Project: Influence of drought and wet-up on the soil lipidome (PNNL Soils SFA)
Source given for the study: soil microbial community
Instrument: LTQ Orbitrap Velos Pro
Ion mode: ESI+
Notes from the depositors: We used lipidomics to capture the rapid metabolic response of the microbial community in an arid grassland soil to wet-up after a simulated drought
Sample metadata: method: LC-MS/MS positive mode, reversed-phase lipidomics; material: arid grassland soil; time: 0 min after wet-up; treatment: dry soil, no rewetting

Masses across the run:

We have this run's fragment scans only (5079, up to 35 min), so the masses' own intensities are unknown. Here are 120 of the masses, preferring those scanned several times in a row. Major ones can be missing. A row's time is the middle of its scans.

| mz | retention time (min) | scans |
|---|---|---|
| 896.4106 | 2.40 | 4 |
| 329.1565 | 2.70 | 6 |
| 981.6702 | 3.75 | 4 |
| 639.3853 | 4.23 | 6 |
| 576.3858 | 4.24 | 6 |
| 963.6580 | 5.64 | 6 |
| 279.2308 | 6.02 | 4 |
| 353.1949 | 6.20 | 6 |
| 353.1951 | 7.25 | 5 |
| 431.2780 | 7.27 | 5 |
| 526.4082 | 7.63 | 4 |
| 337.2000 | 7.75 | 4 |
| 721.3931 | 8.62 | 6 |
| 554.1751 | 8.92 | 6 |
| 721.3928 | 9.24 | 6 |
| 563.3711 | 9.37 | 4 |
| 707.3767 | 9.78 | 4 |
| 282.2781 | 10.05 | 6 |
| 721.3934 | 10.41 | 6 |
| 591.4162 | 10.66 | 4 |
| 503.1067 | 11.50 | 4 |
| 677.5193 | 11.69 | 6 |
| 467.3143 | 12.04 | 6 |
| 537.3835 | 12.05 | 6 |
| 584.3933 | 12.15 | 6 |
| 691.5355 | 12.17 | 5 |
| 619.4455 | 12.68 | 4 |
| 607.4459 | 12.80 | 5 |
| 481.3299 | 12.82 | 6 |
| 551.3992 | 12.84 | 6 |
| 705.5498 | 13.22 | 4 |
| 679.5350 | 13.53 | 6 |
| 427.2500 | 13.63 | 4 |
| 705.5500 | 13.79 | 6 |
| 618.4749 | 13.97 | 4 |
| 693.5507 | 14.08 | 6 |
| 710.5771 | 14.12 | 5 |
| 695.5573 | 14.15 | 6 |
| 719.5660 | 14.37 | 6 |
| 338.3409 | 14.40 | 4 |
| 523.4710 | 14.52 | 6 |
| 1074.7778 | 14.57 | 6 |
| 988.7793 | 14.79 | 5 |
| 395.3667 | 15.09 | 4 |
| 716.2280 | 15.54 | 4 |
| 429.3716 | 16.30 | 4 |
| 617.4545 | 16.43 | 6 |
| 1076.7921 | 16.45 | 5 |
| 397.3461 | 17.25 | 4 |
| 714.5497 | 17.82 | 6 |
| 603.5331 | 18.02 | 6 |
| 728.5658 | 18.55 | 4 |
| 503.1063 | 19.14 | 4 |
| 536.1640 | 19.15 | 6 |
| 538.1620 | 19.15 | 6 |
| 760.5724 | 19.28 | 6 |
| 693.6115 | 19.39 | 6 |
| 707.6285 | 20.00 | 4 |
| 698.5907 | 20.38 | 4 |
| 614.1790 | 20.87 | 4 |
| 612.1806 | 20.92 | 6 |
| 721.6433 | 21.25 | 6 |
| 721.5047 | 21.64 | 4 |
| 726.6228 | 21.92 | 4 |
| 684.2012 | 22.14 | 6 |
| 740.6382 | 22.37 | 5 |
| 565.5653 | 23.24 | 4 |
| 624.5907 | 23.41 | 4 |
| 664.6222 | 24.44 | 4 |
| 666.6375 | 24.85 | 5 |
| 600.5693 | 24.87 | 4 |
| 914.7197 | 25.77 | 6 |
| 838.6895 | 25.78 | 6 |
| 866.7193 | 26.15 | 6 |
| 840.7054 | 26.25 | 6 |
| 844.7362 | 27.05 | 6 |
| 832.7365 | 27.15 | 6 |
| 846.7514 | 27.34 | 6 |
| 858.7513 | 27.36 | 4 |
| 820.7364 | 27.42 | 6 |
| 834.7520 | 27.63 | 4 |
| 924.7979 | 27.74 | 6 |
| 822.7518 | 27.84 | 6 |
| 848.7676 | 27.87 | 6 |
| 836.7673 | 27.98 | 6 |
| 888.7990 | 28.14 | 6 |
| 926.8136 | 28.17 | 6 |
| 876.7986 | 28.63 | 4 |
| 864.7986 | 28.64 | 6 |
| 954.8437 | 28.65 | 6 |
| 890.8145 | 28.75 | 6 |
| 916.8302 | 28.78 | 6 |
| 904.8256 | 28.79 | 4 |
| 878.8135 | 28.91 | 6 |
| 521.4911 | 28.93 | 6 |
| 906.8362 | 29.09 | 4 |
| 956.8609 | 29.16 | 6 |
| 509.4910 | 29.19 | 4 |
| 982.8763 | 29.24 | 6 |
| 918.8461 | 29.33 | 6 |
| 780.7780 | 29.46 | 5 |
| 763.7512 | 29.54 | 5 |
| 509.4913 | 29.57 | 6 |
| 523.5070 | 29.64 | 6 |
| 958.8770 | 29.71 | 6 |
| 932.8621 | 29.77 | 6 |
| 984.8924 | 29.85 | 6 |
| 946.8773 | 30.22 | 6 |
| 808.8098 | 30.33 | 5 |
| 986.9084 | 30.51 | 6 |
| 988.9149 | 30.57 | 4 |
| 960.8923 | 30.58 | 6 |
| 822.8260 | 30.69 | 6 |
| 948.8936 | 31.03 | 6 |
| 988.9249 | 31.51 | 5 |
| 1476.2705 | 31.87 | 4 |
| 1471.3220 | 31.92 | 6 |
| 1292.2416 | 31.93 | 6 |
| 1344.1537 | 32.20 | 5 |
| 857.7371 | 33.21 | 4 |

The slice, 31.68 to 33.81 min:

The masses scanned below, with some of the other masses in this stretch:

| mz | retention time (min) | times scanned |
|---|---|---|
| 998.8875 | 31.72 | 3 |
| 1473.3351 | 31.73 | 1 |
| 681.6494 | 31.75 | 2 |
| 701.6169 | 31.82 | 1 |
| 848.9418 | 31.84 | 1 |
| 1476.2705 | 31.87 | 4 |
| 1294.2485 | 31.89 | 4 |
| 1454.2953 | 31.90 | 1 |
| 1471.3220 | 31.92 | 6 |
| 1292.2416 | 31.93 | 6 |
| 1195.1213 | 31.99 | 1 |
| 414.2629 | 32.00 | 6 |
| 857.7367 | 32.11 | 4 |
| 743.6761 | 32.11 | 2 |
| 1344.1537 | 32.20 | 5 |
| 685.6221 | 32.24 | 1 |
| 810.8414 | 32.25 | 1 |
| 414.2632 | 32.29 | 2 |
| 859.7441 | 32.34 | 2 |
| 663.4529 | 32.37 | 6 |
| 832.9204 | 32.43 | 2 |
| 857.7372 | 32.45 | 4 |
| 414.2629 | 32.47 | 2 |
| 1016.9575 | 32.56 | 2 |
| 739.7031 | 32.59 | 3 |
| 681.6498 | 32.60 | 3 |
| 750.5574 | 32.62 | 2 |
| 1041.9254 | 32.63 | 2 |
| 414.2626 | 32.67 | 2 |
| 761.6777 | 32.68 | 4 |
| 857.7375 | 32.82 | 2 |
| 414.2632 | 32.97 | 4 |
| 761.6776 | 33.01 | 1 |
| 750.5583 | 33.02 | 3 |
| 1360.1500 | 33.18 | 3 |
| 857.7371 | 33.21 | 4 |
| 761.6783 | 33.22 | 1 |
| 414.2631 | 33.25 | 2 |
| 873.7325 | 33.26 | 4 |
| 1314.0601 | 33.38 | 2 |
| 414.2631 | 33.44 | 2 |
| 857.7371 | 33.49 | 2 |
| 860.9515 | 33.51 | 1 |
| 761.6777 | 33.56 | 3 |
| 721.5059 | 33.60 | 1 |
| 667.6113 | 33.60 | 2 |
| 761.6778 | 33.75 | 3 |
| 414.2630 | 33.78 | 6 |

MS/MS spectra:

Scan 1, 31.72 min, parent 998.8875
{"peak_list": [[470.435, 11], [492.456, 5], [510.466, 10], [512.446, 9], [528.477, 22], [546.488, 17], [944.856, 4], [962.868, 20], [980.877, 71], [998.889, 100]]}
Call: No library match. No confident formula. Losses from the precursor: H2O to 980.877, 2 H2O to 962.868.

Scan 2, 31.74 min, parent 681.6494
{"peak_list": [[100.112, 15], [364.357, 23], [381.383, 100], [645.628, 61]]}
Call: [M+H]+ of C42H84N2O4; a weak lead is CCCCCCC(O)CCCCCCCCCCC(=O)NCCCCCCNC(=O)CCCCCCCCCCC(O)CCCCCC or something close to it. Likely class: Fatty Acyls.
Annotated peaks: 100.112 C6H14N+; 364.357 C24H46NO+; 381.383 C24H49N2O+; 645.628 C42H81N2O2+

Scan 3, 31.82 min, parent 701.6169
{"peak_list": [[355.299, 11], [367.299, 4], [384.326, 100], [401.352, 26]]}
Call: [M+H]+ of C44H80N2O4; a weak lead is CCCCCCC(O)CCCCCCCCCCC(=O)NCc1cccc(CNC(=O)CCCCCCCCCCC(O)CCCCCC)c1 or something close to it. Likely class: Fatty Acyls.
Annotated peaks: 355.299 C25H39O+; 367.299 C26H39O+; 384.326 C26H42NO+; 401.352 C26H45N2O+

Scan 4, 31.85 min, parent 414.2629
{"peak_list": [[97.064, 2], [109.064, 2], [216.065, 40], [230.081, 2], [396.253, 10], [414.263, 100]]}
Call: Ion C25H36NO4+, likely [M+H]+ of C25H35NO4; structure open.
Annotated peaks: 97.064 C6H9O+; 109.064 C7H9O+; 216.065 C12H10NO3+; 230.081 C13H12NO3+; 396.253 C25H34NO3+; 414.263 C25H36NO4+ (precursor)
Candidates for C25H35NO4 [M+H]+, with the chance of each: CCC(C)CC(C)CCC1CCCC(c2c(O)c(-c3ccc(O)cc3)c[nH]c2=O)O1: 21%; CCC(C)CC(C)CCC1CCCC(c2c(O)c(-c3ccccc3)cn(O)c2=O)O1 (in silico): 4%; not listed: 75%

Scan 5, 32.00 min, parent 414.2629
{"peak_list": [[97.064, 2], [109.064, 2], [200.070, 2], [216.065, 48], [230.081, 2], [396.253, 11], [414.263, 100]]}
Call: Ion C25H36NO4+, likely [M+H]+ of C25H35NO4; structure open.
Annotated peaks: 97.064 C6H9O+; 109.064 C7H9O+; 200.070 C12H10NO2+; 216.065 C12H10NO3+; 230.081 C13H12NO3+; 396.253 C25H34NO3+; 414.263 C25H36NO4+ (precursor)
Candidates for C25H35NO4 [M+H]+, with the chance of each: CCC(C)CC(C)CCC1CCCC(c2c(O)c(-c3ccc(O)cc3)c[nH]c2=O)O1: 21%; CCC(C)CC(C)CCC1CCCC(c2c(O)c(-c3ccccc3)cn(O)c2=O)O1 (in silico): 4%; not listed: 75%

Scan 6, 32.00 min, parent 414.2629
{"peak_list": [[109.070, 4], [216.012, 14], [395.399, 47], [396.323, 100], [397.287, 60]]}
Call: Composition C25H36NO4+; not identified further. This scan alone may not settle the call. Some main peaks are unassigned, so the spectrum may be mixed.

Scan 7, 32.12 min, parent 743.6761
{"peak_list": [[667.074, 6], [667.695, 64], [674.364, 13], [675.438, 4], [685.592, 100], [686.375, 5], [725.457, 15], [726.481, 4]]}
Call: Ion formula probably C49H88N2NaO+. This scan alone may not settle the call. Some main peaks are unassigned, so the spectrum may be mixed.

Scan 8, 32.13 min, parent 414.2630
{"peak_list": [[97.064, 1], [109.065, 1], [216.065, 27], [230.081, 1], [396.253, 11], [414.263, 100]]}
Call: Ion C25H36NO4+, likely [M+H]+ of C25H35NO4; structure open.
Annotated peaks: 97.064 C6H9O+; 109.065 C7H9O+; 216.065 C12H10NO3+; 230.081 C13H12NO3+; 396.253 C25H34NO3+; 414.263 C25H36NO4+ (precursor)
Candidates for C25H35NO4 [M+H]+, with the chance of each: CCC(C)CC(C)CCC1CCCC(c2c(O)c(-c3ccc(O)cc3)c[nH]c2=O)O1: 21%; CCC(C)CC(C)CCC1CCCC(c2c(O)c(-c3ccccc3)cn(O)c2=O)O1 (in silico): 4%; not listed: 75%

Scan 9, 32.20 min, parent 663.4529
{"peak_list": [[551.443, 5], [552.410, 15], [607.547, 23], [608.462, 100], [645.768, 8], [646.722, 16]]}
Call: Composition C42H64O4P+; not identified further. This scan alone may not settle the call. Some main peaks are unassigned, so the spectrum may be mixed.

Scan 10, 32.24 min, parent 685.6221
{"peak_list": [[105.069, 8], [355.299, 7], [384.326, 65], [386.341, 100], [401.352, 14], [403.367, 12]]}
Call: Ion formula probably C44H81N2O3+.
Annotated peaks: 105.069 C8H9+; 355.299 C25H39O+; 384.326 C26H42NO+; 386.341 C26H44NO+; 401.352 C26H45N2O+; 403.367 C26H47N2O+
Candidates for C44H80N2O3 [M+H]+, with the chance of each: CCCCCCCCCCCCCCCCCC(=O)NCc1cccc(CNC(=O)CCCCCCCCCCC(O)CCCCCC)c1: 15%; CCCCCCCCCCCCCCCCCC(=O)NCc1ccc(CNC(=O)CCCCCCCCCCC(O)CCCCCC)cc1 (in silico): 4%; not listed: 81%

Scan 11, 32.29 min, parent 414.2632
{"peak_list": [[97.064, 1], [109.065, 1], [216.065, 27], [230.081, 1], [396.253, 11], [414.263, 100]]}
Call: Ion C25H36NO4+, likely [M+H]+ of C25H35NO4; structure open.
Annotated peaks: 97.064 C6H9O+; 109.065 C7H9O+; 216.065 C12H10NO3+; 230.081 C13H12NO3+; 396.253 C25H34NO3+; 414.263 C25H36NO4+ (precursor)
Candidates for C25H35NO4 [M+H]+, with the chance of each: CCC(C)CC(C)CCC1CCCC(c2c(O)c(-c3ccc(O)cc3)c[nH]c2=O)O1: 21%; CCC(C)CC(C)CCC1CCCC(c2c(O)c(-c3ccccc3)cn(O)c2=O)O1 (in silico): 4%; not listed: 75%

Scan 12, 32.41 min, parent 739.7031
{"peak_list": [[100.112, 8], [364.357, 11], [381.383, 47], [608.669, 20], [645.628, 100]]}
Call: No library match. Ranked ion formulas (unconfirmed): C49H91N2O2+ 0.57. Under C49H91N2O2+: fragment formulas: 645.628 C42H81N2O2+, 608.669 C41H86NO+, 381.383 C24H49N2O+, 364.357 C24H46NO+, 100.112 C6H14N+.

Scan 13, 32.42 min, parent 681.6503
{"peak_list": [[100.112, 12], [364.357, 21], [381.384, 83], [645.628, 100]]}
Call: Ion C42H85N2O4+, likely [M+H]+ of C42H84N2O4; structure open. Likely class: Fatty Acyls.
Annotated peaks: 100.112 C6H14N+; 364.357 C24H46NO+; 381.384 C24H49N2O+; 645.628 C42H81N2O2+

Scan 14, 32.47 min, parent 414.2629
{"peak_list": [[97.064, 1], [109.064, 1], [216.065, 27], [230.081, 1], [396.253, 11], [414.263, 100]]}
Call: Ion C25H36NO4+, likely [M+H]+ of C25H35NO4; structure open.
Annotated peaks: 97.064 C6H9O+; 109.064 C7H9O+; 216.065 C12H10NO3+; 230.081 C13H12NO3+; 396.253 C25H34NO3+; 414.263 C25H36NO4+ (precursor)
Candidates for C25H35NO4 [M+H]+, with the chance of each: CCC(C)CC(C)CCC1CCCC(c2c(O)c(-c3ccc(O)cc3)c[nH]c2=O)O1: 21%; CCC(C)CC(C)CCC1CCCC(c2c(O)c(-c3ccccc3)cn(O)c2=O)O1 (in silico): 4%; not listed: 75%

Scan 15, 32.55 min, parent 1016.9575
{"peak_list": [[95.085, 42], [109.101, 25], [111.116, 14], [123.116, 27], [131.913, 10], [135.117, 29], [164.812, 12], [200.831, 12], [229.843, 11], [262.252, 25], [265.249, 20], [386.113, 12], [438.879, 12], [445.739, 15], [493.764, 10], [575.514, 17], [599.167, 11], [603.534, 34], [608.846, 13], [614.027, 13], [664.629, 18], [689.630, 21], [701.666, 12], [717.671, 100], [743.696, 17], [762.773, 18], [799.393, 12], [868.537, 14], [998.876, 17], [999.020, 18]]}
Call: The ion is best explained as C65H126NO6+.
Annotated peaks: 95.085 C7H11+; 109.101 C8H13+; 111.116 C8H15+; 123.116 C9H15+; 135.117 C10H15+; 262.252 C18H32N+; 603.534 C39H71O4+; 689.630 C44H83NO4+•; 717.671 C47H89O4+

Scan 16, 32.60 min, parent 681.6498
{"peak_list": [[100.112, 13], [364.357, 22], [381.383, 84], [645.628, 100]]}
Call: Ion C42H85N2O4+, likely [M+H]+ of C42H84N2O4; structure open. Likely class: Fatty Acyls.
Annotated peaks: 100.112 C6H14N+; 364.357 C24H46NO+; 381.383 C24H49N2O+; 645.628 C42H81N2O2+

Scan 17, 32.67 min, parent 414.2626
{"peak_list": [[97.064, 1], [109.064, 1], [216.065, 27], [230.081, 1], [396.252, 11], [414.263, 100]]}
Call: Ion C25H36NO4+, likely [M+H]+ of C25H35NO4; structure open.
Annotated peaks: 97.064 C6H9O+; 109.064 C7H9O+; 216.065 C12H10NO3+; 230.081 C13H12NO3+; 396.252 C25H34NO3+; 414.263 C25H36NO4+ (precursor)
Candidates for C25H35NO4 [M+H]+, with the chance of each: CCC(C)CC(C)CCC1CCCC(c2c(O)c(-c3ccc(O)cc3)c[nH]c2=O)O1: 21%; CCC(C)CC(C)CCC1CCCC(c2c(O)c(-c3ccccc3)cn(O)c2=O)O1 (in silico): 4%; not listed: 75%

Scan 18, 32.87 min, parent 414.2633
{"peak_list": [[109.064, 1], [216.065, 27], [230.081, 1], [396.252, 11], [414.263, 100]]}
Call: Ion C25H36NO4+, likely [M+H]+ of C25H35NO4; structure open.
Annotated peaks: 109.064 C7H9O+; 216.065 C12H10NO3+; 230.081 C13H12NO3+; 396.252 C25H34NO3+; 414.263 C25H36NO4+ (precursor)
Candidates for C25H35NO4 [M+H]+, with the chance of each: CCC(C)CC(C)CCC1CCCC(c2c(O)c(-c3ccc(O)cc3)c[nH]c2=O)O1: 21%; CCC(C)CC(C)CCC1CCCC(c2c(O)c(-c3ccccc3)cn(O)c2=O)O1 (in silico): 4%; not listed: 75%

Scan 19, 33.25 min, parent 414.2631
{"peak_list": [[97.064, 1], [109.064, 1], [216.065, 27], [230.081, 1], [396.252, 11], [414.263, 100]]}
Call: Ion C25H36NO4+, likely [M+H]+ of C25H35NO4; structure open.
Annotated peaks: 97.064 C6H9O+; 109.064 C7H9O+; 216.065 C12H10NO3+; 230.081 C13H12NO3+; 396.252 C25H34NO3+; 414.263 C25H36NO4+ (precursor)
Candidates for C25H35NO4 [M+H]+, with the chance of each: CCC(C)CC(C)CCC1CCCC(c2c(O)c(-c3ccc(O)cc3)c[nH]c2=O)O1: 21%; CCC(C)CC(C)CCC1CCCC(c2c(O)c(-c3ccccc3)cn(O)c2=O)O1 (in silico): 4%; not listed: 75%

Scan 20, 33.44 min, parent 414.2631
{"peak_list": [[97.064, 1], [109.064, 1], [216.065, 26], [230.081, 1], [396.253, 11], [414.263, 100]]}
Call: Ion C25H36NO4+, likely [M+H]+ of C25H35NO4; structure open.
Annotated peaks: 97.064 C6H9O+; 109.064 C7H9O+; 216.065 C12H10NO3+; 230.081 C13H12NO3+; 396.253 C25H34NO3+; 414.263 C25H36NO4+ (precursor)
Candidates for C25H35NO4 [M+H]+, with the chance of each: CCC(C)CC(C)CCC1CCCC(c2c(O)c(-c3ccc(O)cc3)c[nH]c2=O)O1: 21%; CCC(C)CC(C)CCC1CCCC(c2c(O)c(-c3ccccc3)cn(O)c2=O)O1 (in silico): 4%; not listed: 75%

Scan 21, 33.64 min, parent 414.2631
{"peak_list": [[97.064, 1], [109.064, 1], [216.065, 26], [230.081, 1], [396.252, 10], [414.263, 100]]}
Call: Ion C25H36NO4+, likely [M+H]+ of C25H35NO4; structure open.
Annotated peaks: 97.064 C6H9O+; 109.064 C7H9O+; 216.065 C12H10NO3+; 230.081 C13H12NO3+; 396.252 C25H34NO3+; 414.263 C25H36NO4+ (precursor)
Candidates for C25H35NO4 [M+H]+, with the chance of each: CCC(C)CC(C)CCC1CCCC(c2c(O)c(-c3ccc(O)cc3)c[nH]c2=O)O1: 21%; CCC(C)CC(C)CCC1CCCC(c2c(O)c(-c3ccccc3)cn(O)c2=O)O1 (in silico): 4%; not listed: 75%

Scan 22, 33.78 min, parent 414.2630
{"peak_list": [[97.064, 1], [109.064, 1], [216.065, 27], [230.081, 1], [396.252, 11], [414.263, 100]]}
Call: Ion C25H36NO4+, likely [M+H]+ of C25H35NO4; structure open.
Annotated peaks: 97.064 C6H9O+; 109.064 C7H9O+; 216.065 C12H10NO3+; 230.081 C13H12NO3+; 396.252 C25H34NO3+; 414.263 C25H36NO4+ (precursor)
Candidates for C25H35NO4 [M+H]+, with the chance of each: CCC(C)CC(C)CCC1CCCC(c2c(O)c(-c3ccc(O)cc3)c[nH]c2=O)O1: 21%; CCC(C)CC(C)CCC1CCCC(c2c(O)c(-c3ccccc3)cn(O)c2=O)O1 (in silico): 4%; not listed: 75%

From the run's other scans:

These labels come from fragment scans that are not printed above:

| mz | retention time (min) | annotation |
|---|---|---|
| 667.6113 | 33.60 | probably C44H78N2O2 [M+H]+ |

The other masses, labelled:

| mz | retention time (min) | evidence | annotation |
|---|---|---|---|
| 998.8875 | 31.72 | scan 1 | not assigned |
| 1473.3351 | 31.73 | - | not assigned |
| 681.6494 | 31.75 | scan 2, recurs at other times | tentatively CCCCCCC(O)CCCCCCCCCCC(=O)NCCCCCCNC(=O)CCCCCCCCCCC(O)CCCCCC or an isomer, C42H84N2O4 [M+H]+, usually a lab contaminant (perhaps background, or a peak's tail) |
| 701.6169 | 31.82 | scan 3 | tentatively CCCCCCC(O)CCCCCCCCCCC(=O)NCc1cccc(CNC(=O)CCCCCCCCCCC(O)CCCCCC)c1 or an isomer, C44H80N2O4 [M+H]+, usually a lab contaminant |
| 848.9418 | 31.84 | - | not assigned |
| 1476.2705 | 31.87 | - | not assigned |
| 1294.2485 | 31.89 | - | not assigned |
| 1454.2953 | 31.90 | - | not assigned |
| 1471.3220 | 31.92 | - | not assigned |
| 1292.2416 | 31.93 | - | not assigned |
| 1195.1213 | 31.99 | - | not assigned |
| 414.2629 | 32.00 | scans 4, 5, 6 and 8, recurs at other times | probably C25H35NO4 [M+H]+ (perhaps background, or a peak's tail) |
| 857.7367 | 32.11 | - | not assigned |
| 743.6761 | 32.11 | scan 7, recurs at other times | tentatively C49H88N2NaO+ (the spectrum may be mixed) (perhaps background, or a peak's tail) |
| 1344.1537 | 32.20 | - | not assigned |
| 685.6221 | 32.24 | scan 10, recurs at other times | tentatively C44H81N2O3+ (perhaps background, or a peak's tail) |
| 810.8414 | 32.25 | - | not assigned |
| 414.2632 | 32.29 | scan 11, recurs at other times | probably C25H35NO4 [M+H]+ (perhaps background, or a peak's tail) |
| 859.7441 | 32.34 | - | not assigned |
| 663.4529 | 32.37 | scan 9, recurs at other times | probably C42H64O4P+ (the spectrum may be mixed) (perhaps background, or a peak's tail) |
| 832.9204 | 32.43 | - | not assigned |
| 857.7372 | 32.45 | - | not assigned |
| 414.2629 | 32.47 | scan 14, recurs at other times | probably C25H35NO4 [M+H]+ (perhaps background, or a peak's tail) |
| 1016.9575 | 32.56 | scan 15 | C65H126NO6+ |
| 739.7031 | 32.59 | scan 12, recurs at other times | not assigned (perhaps background, or a peak's tail) |
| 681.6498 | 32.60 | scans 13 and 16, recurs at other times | probably C42H84N2O4 [M+H]+ (perhaps background, or a peak's tail) |
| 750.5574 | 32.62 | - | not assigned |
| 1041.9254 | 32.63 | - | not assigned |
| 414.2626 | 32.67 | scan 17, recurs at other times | probably C25H35NO4 [M+H]+ (perhaps background, or a peak's tail) |
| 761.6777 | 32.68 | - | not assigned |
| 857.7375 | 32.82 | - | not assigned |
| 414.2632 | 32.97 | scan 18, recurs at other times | probably C25H35NO4 [M+H]+ (perhaps background, or a peak's tail) |
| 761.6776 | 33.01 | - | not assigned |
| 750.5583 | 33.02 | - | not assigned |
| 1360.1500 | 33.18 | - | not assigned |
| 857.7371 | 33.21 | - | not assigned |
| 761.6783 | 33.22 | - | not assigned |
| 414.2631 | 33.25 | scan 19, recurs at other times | probably C25H35NO4 [M+H]+ (perhaps background, or a peak's tail) |
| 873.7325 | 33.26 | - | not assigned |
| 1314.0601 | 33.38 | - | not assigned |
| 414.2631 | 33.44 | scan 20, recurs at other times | probably C25H35NO4 [M+H]+ (perhaps background, or a peak's tail) |
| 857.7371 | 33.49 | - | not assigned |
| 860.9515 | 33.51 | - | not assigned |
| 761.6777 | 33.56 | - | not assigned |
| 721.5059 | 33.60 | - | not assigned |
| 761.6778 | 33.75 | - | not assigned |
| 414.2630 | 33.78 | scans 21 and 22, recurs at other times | probably C25H35NO4 [M+H]+ (perhaps background, or a peak's tail) |